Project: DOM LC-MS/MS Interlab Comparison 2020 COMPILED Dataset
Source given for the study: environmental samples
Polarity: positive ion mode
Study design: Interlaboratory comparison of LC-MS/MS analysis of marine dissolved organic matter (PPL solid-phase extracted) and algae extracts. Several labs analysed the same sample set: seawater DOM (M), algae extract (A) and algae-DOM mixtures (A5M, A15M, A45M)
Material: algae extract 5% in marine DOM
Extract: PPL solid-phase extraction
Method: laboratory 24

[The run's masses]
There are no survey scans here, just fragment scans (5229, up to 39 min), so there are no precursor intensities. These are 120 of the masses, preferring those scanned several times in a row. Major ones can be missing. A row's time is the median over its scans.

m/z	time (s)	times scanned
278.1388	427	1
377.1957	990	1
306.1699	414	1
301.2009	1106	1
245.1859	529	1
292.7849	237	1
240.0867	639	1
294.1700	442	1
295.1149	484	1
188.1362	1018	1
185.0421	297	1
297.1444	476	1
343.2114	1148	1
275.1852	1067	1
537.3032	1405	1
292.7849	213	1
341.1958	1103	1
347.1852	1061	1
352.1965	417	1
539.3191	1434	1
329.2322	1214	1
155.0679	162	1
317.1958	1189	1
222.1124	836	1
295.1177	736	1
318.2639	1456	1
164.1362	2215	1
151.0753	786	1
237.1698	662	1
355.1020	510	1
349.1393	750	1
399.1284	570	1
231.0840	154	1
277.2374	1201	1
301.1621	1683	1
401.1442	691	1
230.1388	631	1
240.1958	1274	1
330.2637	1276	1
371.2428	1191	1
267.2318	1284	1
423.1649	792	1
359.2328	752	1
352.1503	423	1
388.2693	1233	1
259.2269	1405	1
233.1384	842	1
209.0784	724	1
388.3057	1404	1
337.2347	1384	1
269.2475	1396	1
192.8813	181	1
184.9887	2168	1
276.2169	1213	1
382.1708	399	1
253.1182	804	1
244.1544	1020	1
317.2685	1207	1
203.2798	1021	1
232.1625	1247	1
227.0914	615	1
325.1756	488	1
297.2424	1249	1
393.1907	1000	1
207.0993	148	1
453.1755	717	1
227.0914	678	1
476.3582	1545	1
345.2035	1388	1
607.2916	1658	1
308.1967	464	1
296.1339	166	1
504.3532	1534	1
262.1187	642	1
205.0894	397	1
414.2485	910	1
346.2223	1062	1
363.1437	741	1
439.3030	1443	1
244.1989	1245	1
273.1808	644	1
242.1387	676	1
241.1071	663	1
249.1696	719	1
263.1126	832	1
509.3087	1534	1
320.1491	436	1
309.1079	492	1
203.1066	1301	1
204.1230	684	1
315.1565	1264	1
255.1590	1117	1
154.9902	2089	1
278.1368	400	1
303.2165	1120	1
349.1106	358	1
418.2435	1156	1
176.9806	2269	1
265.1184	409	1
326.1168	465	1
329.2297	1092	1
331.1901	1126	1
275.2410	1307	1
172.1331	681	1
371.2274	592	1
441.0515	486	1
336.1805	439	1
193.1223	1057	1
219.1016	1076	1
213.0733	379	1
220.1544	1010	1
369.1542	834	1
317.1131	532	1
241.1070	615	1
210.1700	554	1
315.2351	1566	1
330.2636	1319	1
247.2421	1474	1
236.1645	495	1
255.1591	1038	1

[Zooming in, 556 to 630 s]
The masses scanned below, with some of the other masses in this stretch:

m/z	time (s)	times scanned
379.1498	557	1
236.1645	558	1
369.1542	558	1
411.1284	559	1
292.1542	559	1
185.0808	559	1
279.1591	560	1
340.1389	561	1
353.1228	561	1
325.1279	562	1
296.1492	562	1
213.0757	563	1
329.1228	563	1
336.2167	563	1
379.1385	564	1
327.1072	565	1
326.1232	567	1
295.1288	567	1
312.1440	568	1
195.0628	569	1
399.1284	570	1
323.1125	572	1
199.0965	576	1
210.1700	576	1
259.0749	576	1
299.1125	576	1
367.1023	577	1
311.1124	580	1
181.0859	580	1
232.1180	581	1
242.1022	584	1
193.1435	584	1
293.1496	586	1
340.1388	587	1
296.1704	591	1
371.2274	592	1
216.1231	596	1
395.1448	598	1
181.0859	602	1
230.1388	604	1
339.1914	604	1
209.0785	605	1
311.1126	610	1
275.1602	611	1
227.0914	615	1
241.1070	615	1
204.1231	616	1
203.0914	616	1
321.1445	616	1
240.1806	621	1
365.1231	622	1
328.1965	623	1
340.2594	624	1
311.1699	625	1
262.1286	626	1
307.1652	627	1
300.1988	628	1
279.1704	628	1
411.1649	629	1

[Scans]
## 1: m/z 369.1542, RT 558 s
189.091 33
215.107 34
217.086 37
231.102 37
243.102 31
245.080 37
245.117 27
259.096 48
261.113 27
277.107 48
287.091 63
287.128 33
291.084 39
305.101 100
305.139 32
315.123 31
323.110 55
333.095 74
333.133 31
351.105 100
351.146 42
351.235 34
Ion C18H25O8+, likely [M+H]+ of C18H24O8; structure open.
Assigned peaks:
- 333.133 C18H21O6+ loss of 2 H2O
- 315.123 C18H19O5+ loss of 3 H2O
- 305.139 C17H21O5+ loss of CH2O2 + H2O
- 305.101 C16H17O6+
- 287.128 C17H19O4+
- 287.091 C16H15O5+
- 277.107 C15H17O5+ loss of C3H8O3
- 261.113 C15H17O4+
- 259.096 C15H15O4+
- 245.117 C15H17O3+
- 243.102 C15H15O3+
- 231.102 C14H15O3+
- 217.086 C13H13O3+
- 215.107 C14H15O2+
- 189.091 C12H13O2+

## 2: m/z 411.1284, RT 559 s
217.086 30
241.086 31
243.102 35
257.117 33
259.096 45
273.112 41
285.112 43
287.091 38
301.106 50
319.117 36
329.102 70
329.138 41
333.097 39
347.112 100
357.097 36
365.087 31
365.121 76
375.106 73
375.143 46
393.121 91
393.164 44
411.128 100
Ion C19H23O10+, likely [M+H]+ of C19H22O10; structure open.
Assigned peaks:
- 411.128 C19H23O10+ (precursor)
- 365.087 C17H17O9+ loss of C2H6O
- 357.097 C19H17O7+ loss of 3 H2O
- 347.112 C18H19O7+ loss of CH2O2 + H2O
- 333.097 C17H17O7+ loss of C2H6O3
- 329.102 C18H17O6+
- 319.117 C17H19O6+ loss of C2H4O4
- 287.091 C16H15O5+
- 285.112 C17H17O4+
- 273.112 C16H17O4+
- 259.096 C15H15O4+
- 257.117 C16H17O3+
- 243.102 C15H15O3+
- 241.086 C15H13O3+
- 217.086 C13H13O3+

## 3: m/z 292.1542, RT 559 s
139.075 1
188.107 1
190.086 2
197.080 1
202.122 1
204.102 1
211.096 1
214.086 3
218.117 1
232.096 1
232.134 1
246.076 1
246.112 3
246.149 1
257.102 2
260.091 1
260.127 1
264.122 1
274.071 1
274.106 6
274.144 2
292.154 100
Ion formula C16H22NO4+; adduct and structure open.
Assigned peaks:
- 292.154 C16H22NO4+ (precursor)
- 274.144 C16H20NO3+ loss of H2O
- 260.127 C15H18NO3+ loss of CH4O
- 246.149 C15H20NO2+ loss of CH2O2
- 246.112 C14H16NO3+ loss of C2H6O
- 232.134 C14H18NO2+ loss of C2H4O2
- 232.096 C13H14NO3+ loss of C3H8O
- 218.117 C13H16NO2+ loss of C3H6O2
- 214.086 C13H12NO2+
- 211.096 C11H15O4+ loss of C5H7N
- 204.102 C12H14NO2+ loss of C4H8O2
- 202.122 C13H16NO+ loss of C3H6O3
- 197.080 C10H13O4+ loss of C6H9N
- 190.086 C11H12NO2+
- 188.107 C12H14NO+
- 139.075 C8H11O2+

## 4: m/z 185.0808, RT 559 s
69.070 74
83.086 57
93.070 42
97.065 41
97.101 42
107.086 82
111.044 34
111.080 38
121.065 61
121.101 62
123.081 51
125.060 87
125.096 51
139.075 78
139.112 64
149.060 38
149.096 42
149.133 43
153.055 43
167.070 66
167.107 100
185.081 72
Ion C9H13O4+, likely [M+H]+ of C9H12O4; structure open.
Chance of each structure for C9H12O4 [M+H]+:
- Vanylglycol, COc1cc(C(O)CO)ccc1O 0.29
- not listed 0.71
Assigned peaks:
- 185.081 C9H13O4+ (precursor)
- 167.070 C9H11O3+ loss of H2O
- 153.055 C8H9O3+ loss of CH4O
- 149.060 C9H9O2+ loss of 2 H2O
- 139.075 C8H11O2+ loss of CH2O2
- 125.060 C7H9O2+ loss of C2H4O2
- 123.081 C8H11O+ loss of CH2O3
- 121.065 C8H9O+ loss of CH2O2 + H2O
- 111.080 C7H11O+ loss of C2H2O3
- 111.044 C6H7O2+ loss of C3H6O2
- 107.086 C8H11+ loss of CH2O4
- 97.101 C7H13+ loss of C2O4
- 97.065 C6H9O+ loss of C3H4O3
- 93.070 C7H9+ loss of C2H4O4
- 83.086 C6H11+
- 69.070 C5H9+

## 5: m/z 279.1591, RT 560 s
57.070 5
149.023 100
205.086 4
[M+H]+ of C16H22O4; a weak lead is Dibutyl phthalate, CCCCOC(=O)c1ccccc1C(=O)OCCCC or something close to it. Likely class: Benzene and substituted derivatives.
Chance of each structure for C16H22O4 [M+H]+:
- Dibutyl phthalate, CCCCOC(=O)c1ccccc1C(=O)OCCCC 0.24
- Octyl hydrogen phthalate, CCCCCCCCOC(=O)c1ccccc1C(=O)O 0.09
- Diisobutyl phthalate, CC(C)COC(=O)c1ccccc1C(=O)OCC(C)C 0.05
- Butyl isobutyl phthalate, CCCCOC(=O)c1ccccc1C(=O)OCC(C)C 0.05
- not listed 0.57
Assigned peaks:
- 205.086 C12H13O3+ loss of C4H10O
- 149.023 C8H5O3+
- 57.070 C4H9+

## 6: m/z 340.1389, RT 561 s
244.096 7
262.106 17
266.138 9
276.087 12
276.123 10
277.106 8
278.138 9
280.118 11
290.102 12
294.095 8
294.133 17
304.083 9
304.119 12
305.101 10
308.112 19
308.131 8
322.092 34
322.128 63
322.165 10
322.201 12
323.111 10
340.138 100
Ion formula C16H22NO7+; adduct and structure open. A better scan would help confirm this.

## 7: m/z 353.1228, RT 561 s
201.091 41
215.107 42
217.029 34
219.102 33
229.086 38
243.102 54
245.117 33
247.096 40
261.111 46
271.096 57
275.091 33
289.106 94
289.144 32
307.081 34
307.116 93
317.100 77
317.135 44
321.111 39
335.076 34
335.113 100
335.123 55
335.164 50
Ion C17H21O8+, likely [M+H]+ of C17H20O8; structure open.
Assigned peaks:
- 335.113 C17H19O7+ loss of H2O
- 307.081 C15H15O7+ loss of C2H6O
- 275.091 C15H15O5+ loss of C2H6O3
- 271.096 C16H15O4+
- 261.111 C15H17O4+ loss of C2H4O4
- 247.096 C14H15O4+
- 245.117 C15H17O3+
- 243.102 C15H15O3+
- 229.086 C14H13O3+
- 219.102 C13H15O3+
- 215.107 C14H15O2+
- 201.091 C13H13O2+

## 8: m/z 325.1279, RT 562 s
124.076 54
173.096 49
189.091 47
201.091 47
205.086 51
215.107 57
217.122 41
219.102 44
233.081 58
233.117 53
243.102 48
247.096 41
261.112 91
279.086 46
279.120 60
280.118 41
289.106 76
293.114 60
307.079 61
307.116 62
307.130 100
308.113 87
Ion C16H21O7+, likely [M+H]+ of C16H20O7; structure open.
Assigned peaks:
- 279.086 C14H15O6+ loss of C2H6O
- 261.112 C15H17O4+ loss of CH2O2 + H2O
- 247.096 C14H15O4+ loss of C2H6O3
- 243.102 C15H15O3+
- 233.117 C14H17O3+ loss of C2H4O4
- 233.081 C13H13O4+ loss of C3H8O3
- 219.102 C13H15O3+
- 217.122 C14H17O2+
- 215.107 C14H15O2+
- 205.086 C12H13O3+
- 201.091 C13H13O2+
- 189.091 C12H13O2+
- 173.096 C12H13O+

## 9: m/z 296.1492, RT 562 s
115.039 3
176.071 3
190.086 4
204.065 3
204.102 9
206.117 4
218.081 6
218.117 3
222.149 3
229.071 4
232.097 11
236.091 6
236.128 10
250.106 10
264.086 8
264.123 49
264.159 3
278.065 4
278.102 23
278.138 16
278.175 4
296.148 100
Ion C15H22NO5+, likely [M+H]+ of C15H21NO5; structure open.
Assigned peaks:
- 296.148 C15H22NO5+ (precursor)
- 264.123 C14H18NO4+ loss of CH4O
- 236.128 C13H18NO3+ loss of C2H4O2
- 236.091 C12H14NO4+ loss of C3H8O
- 232.097 C13H14NO3+
- 222.149 C13H20NO2+ loss of C2H2O3
- 218.117 C13H16NO2+ loss of C2H6O3
- 218.081 C12H12NO3+
- 206.117 C12H16NO2+ loss of C3H6O3
- 204.102 C12H14NO2+ loss of C3H8O3
- 190.086 C11H12NO2+
- 176.071 C10H10NO2+
- 115.039 C5H7O3+

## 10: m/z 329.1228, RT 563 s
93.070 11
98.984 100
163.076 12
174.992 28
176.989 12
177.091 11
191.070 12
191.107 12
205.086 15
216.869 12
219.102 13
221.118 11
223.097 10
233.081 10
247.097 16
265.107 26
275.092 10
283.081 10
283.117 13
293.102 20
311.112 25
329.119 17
Ion C15H21O8+, likely [M+H]+ of C15H20O8; structure open.
Chance of each structure for C15H20O8 [M+H]+:
- Anisatin, CC1CC(O)C2(O)C13CC(OC(=O)C3O)C(C)(O)C21COC1=O 0.09
- CC1CC(O)C2(O)C13CC(OC(=O)C3O)C1(O)C(=O)OCC12C 0.04
- not listed 0.87
Assigned peaks:
- 329.119 C15H21O8+ (precursor)
- 293.102 C15H17O6+ loss of 2 H2O
- 283.117 C14H19O6+ loss of CH2O2
- 283.081 C13H15O7+ loss of C2H6O
- 275.092 C15H15O5+ loss of 3 H2O
- 265.107 C14H17O5+ loss of CH2O2 + H2O
- 247.097 C14H15O4+
- 233.081 C13H13O4+
- 223.097 C12H15O4+
- 221.118 C13H17O3+
- 219.102 C13H15O3+
- 205.086 C12H13O3+
- 191.107 C12H15O2+
- 191.070 C11H11O3+
- 177.091 C11H13O2+
- 163.076 C10H11O2+
- 93.070 C7H9+

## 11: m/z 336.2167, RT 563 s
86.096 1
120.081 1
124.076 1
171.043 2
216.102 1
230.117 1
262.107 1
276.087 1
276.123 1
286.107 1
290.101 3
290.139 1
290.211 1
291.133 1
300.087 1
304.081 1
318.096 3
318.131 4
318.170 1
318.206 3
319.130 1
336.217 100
Tentative composition C19H30NO4+. A better scan would help confirm this.

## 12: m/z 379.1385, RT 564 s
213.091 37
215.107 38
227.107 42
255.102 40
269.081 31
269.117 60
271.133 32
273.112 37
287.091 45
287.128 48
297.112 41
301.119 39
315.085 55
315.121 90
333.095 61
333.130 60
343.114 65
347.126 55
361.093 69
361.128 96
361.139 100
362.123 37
Tentative composition C19H23O8+.
Assigned peaks:
- 361.128 C19H21O7+ loss of H2O
- 297.112 C18H17O4+
- 287.128 C17H19O4+ loss of C2H4O4
- 287.091 C16H15O5+ loss of C3H8O3
- 273.112 C16H17O4+
- 271.133 C17H19O3+
- 269.117 C17H17O3+
- 269.081 C16H13O4+
- 255.102 C16H15O3+
- 227.107 C15H15O2+
- 215.107 C14H15O2+
- 213.091 C14H13O2+

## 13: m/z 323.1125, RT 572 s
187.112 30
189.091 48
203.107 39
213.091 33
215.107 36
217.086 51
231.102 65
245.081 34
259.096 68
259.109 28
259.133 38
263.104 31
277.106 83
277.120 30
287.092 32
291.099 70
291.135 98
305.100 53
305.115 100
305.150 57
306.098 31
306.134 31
Ion C16H19O7+, likely [M+H]+ of C16H18O7; structure open.

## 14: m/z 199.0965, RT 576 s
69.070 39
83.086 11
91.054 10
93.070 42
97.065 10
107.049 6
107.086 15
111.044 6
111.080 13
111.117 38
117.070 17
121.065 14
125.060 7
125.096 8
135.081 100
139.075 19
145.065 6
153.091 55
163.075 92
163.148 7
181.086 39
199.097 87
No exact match. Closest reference: Hydroxyphenyllactic acid, O=C(O)C(O)Cc1ccc(O)cc1 ([M+H]+ 183.0652), shifted by +16.0313 (+CH4). 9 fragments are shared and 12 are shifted. That gives C10H14O4 ([M+H]+). The formula is firmer than the structure.
Assigned peaks:
- 199.097 C10H15O4+ (precursor)
- 181.086 C10H13O3+ loss of H2O
- 163.075 C10H11O2+ loss of 2 H2O
- 153.091 C9H13O2+ loss of CH2O2
- 139.075 C8H11O2+ loss of C2H4O2
- 135.081 C9H11O+ loss of CH2O2 + H2O
- 125.096 C8H13O+ loss of C2H2O3
- 121.065 C8H9O+ loss of C2H6O3
- 111.117 C8H15+ loss of C2O4
- 111.080 C7H11O+ loss of C3H4O3
- 107.086 C8H11+ loss of C2H4O4
- 107.049 C7H7O+ loss of C3H8O3
- 97.065 C6H9O+
- 93.070 C7H9+
- 91.054 C7H7+
- 83.086 C6H11+

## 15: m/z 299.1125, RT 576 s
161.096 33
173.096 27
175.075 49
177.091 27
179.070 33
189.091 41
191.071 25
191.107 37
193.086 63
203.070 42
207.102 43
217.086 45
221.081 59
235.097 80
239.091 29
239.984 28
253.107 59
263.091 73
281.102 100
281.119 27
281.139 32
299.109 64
Ion C14H19O7+, likely [M+H]+ of C14H18O7; structure open.
Assigned peaks:
- 281.102 C14H17O6+ loss of H2O
- 263.091 C14H15O5+ loss of 2 H2O
- 253.107 C13H17O5+ loss of CH2O2
- 239.091 C12H15O5+ loss of C2H4O2
- 235.097 C13H15O4+ loss of CH2O2 + H2O
- 221.081 C12H13O4+ loss of C2H6O3
- 217.086 C13H13O3+
- 207.102 C12H15O3+ loss of C2H4O4
- 203.070 C12H11O3+
- 193.086 C11H13O3+
- 191.107 C12H15O2+
- 191.071 C11H11O3+
- 189.091 C12H13O2+
- 179.070 C10H11O3+
- 177.091 C11H13O2+
- 175.075 C11H11O2+
- 173.096 C12H13O+
- 161.096 C11H13O+

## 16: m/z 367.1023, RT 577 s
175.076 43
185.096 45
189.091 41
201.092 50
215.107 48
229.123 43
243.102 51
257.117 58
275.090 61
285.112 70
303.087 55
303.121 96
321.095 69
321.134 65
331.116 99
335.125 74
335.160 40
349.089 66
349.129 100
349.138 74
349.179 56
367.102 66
Tentative composition C17H19O9+.
Assigned peaks:
- 367.102 C17H19O9+ (precursor)
- 303.087 C16H15O6+ loss of CH2O2 + H2O
- 243.102 C15H15O3+
- 215.107 C14H15O2+
- 201.092 C13H13O2+
- 189.091 C12H13O2+
- 185.096 C13H13O+
- 175.076 C11H11O2+

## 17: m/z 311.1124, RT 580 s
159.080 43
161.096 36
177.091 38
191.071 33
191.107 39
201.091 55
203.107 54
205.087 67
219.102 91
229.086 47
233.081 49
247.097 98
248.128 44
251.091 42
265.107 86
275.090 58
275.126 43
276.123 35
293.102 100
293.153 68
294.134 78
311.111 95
Ion C15H19O7+, likely [M+H]+ of C15H18O7; structure open.
Assigned peaks:
- 311.111 C15H19O7+ (precursor)
- 293.102 C15H17O6+ loss of H2O
- 265.107 C14H17O5+ loss of CH2O2
- 247.097 C14H15O4+ loss of CH2O2 + H2O
- 233.081 C13H13O4+ loss of C2H6O3
- 229.086 C14H13O3+
- 219.102 C13H15O3+ loss of C2H4O4
- 205.087 C12H13O3+
- 203.107 C13H15O2+
- 201.091 C13H13O2+
- 191.107 C12H15O2+
- 191.071 C11H11O3+
- 177.091 C11H13O2+
- 161.096 C11H13O+
- 159.080 C11H11O+

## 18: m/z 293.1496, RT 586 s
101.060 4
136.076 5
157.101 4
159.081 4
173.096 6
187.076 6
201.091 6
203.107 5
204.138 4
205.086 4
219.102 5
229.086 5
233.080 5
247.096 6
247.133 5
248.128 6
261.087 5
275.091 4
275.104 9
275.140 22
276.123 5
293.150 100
Ion formula C15H21N2O4+; adduct and structure open. A better scan would help confirm this.
Assigned peaks:
- 293.150 C15H21N2O4+ (precursor)
- 276.123 C15H18NO4+ loss of NH3
- 275.140 C15H19N2O3+ loss of H2O
- 248.128 C14H18NO3+ loss of CH3NO
- 247.096 C14H15O4+ loss of CH6N2
- 233.080 C13H13O4+ loss of C2H8N2
- 229.086 C14H13O3+
- 219.102 C13H15O3+ loss of C2H6N2O
- 205.086 C12H13O3+ loss of C3H8N2O
- 204.138 C13H18NO+ loss of C2H3NO3
- 203.107 C13H15O2+ loss of C2H6N2O2
- 201.091 C13H13O2+ loss of C2H8N2O2
- 187.076 C12H11O2+
- 173.096 C12H13O+
- 159.081 C11H11O+
- 157.101 C12H13+
- 136.076 C8H10NO+
- 101.060 C5H9O2+

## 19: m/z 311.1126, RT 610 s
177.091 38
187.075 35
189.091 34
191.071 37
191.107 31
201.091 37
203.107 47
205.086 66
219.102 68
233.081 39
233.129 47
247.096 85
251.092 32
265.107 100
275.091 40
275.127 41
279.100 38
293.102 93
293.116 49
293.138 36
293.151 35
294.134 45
Ion formula C15H19O7+; adduct and structure open.
Assigned peaks:
- 293.102 C15H17O6+ loss of H2O
- 275.091 C15H15O5+ loss of 2 H2O
- 265.107 C14H17O5+ loss of CH2O2
- 251.092 C13H15O5+ loss of C2H4O2
- 247.096 C14H15O4+ loss of CH2O2 + H2O
- 233.081 C13H13O4+ loss of C2H6O3
- 219.102 C13H15O3+ loss of C2H4O4
- 205.086 C12H13O3+
- 203.107 C13H15O2+
- 201.091 C13H13O2+
- 191.107 C12H15O2+
- 191.071 C11H11O3+
- 189.091 C12H13O2+
- 187.075 C12H11O2+
- 177.091 C11H13O2+

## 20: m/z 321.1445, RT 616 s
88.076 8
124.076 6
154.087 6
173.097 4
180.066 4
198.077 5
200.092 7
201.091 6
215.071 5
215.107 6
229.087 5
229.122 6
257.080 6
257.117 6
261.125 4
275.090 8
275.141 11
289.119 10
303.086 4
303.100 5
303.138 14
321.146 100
Ion C16H21N2O5+, likely [M+H]+ of C16H20N2O5; structure open.
Chance of each structure for C16H20N2O5 [M+H]+:
- CC1CCC2C(OC(=O)C23CCN=N3)C(C)(O)C12C=CC(=O)O2 0.06
- CC1CCC2C(OC(=O)C23CCN=N3)C2(C)OC(=O)C=CC12O 0.06
- not listed 0.88
Assigned peaks:
- 321.146 C16H21N2O5+ (precursor)
- 289.119 C15H17N2O4+ loss of CH4O
- 257.080 C15H13O4+
- 229.122 C15H17O2+ loss of CH4N2O3
- 229.087 C14H13O3+ loss of C2H8N2O2
- 215.107 C14H15O2+
- 215.071 C13H11O3+
- 201.091 C13H13O2+
- 200.092 C9H14NO4+
- 198.077 C9H12NO4+
- 180.066 C9H10NO3+
- 173.097 C12H13O+
- 154.087 C8H12NO2+
- 124.076 C7H10NO+
- 88.076 C4H10NO+

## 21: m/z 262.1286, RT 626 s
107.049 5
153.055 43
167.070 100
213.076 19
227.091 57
Ion C11H20NO6+, likely [M+NH4]+ of C11H16O6; structure open.
Assigned peaks:
- 227.091 C11H15O5+ loss of H2O + NH3
- 213.076 C10H13O5+
- 167.070 C9H11O3+
- 153.055 C8H9O3+
- 107.049 C7H7O+

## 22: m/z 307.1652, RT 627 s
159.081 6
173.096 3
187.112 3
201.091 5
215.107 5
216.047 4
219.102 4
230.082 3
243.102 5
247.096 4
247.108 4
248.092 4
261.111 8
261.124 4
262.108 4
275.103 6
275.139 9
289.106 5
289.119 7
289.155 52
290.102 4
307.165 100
Ion C16H23N2O4+, likely [M+H]+ of C16H22N2O4; structure open.
Assigned peaks:
- 307.165 C16H23N2O4+ (precursor)
- 289.155 C16H21N2O3+ loss of H2O
- 275.139 C15H19N2O3+ loss of CH4O
- 262.108 C14H16NO4+ loss of C2H7N
- 261.124 C14H17N2O3+ loss of C2H6O
- 248.092 C13H14NO4+ loss of C3H9N
- 247.108 C13H15N2O3+ loss of C3H8O
- 247.096 C14H15O4+ loss of C2H8N2
- 243.102 C15H15O3+
- 230.082 C13H12NO3+
- 219.102 C13H15O3+ loss of C3H8N2O
- 215.107 C14H15O2+ loss of C2H8N2O2
- 201.091 C13H13O2+
- 187.112 C13H15O+
- 173.096 C12H13O+
- 159.081 C11H11O+

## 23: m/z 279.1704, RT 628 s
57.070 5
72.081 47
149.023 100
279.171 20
Ion formula C15H23N2O3+; adduct and structure open.
Assigned peaks:
- 279.171 C15H23N2O3+ (precursor)
- 149.023 C8H5O3+
- 72.081 C4H10N+
- 57.070 C4H9+

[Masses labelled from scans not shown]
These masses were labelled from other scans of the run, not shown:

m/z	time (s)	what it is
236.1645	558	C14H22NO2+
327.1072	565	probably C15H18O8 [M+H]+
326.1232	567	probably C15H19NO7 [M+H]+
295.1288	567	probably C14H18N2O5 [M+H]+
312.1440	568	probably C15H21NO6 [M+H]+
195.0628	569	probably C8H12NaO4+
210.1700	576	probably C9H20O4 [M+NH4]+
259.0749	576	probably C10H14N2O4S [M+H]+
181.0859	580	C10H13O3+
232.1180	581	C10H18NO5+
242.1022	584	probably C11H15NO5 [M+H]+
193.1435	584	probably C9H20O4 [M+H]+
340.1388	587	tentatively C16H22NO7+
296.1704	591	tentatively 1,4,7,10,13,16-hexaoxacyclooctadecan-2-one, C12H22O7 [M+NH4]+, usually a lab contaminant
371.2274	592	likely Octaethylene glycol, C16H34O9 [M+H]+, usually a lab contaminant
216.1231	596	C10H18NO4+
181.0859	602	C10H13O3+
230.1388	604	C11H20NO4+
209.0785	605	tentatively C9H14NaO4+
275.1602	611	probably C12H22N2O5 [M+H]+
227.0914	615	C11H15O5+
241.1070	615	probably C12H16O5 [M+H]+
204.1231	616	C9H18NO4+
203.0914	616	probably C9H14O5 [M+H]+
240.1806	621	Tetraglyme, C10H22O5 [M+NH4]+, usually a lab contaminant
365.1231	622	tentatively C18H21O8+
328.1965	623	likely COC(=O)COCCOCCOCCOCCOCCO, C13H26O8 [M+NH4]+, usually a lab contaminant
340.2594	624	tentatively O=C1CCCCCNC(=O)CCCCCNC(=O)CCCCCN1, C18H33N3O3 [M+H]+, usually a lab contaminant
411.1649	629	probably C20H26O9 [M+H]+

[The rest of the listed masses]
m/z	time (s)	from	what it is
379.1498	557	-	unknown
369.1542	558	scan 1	probably C18H24O8 [M+H]+
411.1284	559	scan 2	probably C19H22O10 [M+H]+
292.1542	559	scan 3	C16H22NO4+
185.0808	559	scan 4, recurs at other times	probably C9H12O4 [M+H]+ (perhaps background, or a peak's tail)
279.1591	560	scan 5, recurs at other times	tentatively Dibutyl phthalate or an isomer, C16H22O4 [M+H]+, usually a lab contaminant (perhaps background, or a peak's tail)
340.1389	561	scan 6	probably C16H22NO7+
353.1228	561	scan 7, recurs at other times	probably C17H20O8 [M+H]+ (perhaps background, or a peak's tail)
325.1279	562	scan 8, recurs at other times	probably C16H20O7 [M+H]+ (perhaps background, or a peak's tail)
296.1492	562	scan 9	probably C15H21NO5 [M+H]+
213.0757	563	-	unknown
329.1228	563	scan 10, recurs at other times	probably C15H20O8 [M+H]+ (perhaps background, or a peak's tail)
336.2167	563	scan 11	tentatively C19H30NO4+
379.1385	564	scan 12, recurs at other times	tentatively C19H23O8+ (perhaps background, or a peak's tail)
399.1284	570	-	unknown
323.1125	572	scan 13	probably C16H18O7 [M+H]+
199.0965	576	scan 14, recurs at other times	probably C10H14O4 [M+H]+ (perhaps background, or a peak's tail)
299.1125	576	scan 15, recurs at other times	probably C14H18O7 [M+H]+ (perhaps background, or a peak's tail)
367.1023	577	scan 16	tentatively C17H19O9+
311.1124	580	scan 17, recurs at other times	probably C15H18O7 [M+H]+ (perhaps background, or a peak's tail)
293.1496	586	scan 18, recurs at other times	probably C15H21N2O4+ (perhaps background, or a peak's tail)
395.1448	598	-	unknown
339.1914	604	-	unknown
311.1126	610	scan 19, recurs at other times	C15H19O7+ (perhaps background, or a peak's tail)
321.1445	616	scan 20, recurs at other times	probably C16H20N2O5 [M+H]+ (perhaps background, or a peak's tail)
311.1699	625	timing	probably [M+H]+ of the molecule that gives 328.1965 (likely COC(=O)COCCOCCOCCOCCOCCO), usually a lab contaminant
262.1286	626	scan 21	probably C11H16O6 [M+NH4]+
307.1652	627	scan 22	probably C16H22N2O4 [M+H]+
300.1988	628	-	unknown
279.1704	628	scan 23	C15H23N2O3+

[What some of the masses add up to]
- At 623 s, 2 masses probably come from one molecule, likely COC(=O)COCCOCCOCCOCCOCCO (C13H26O8), usually a lab contaminant: 328.1965 [M+NH4]+ and 311.1699 [M+H]+.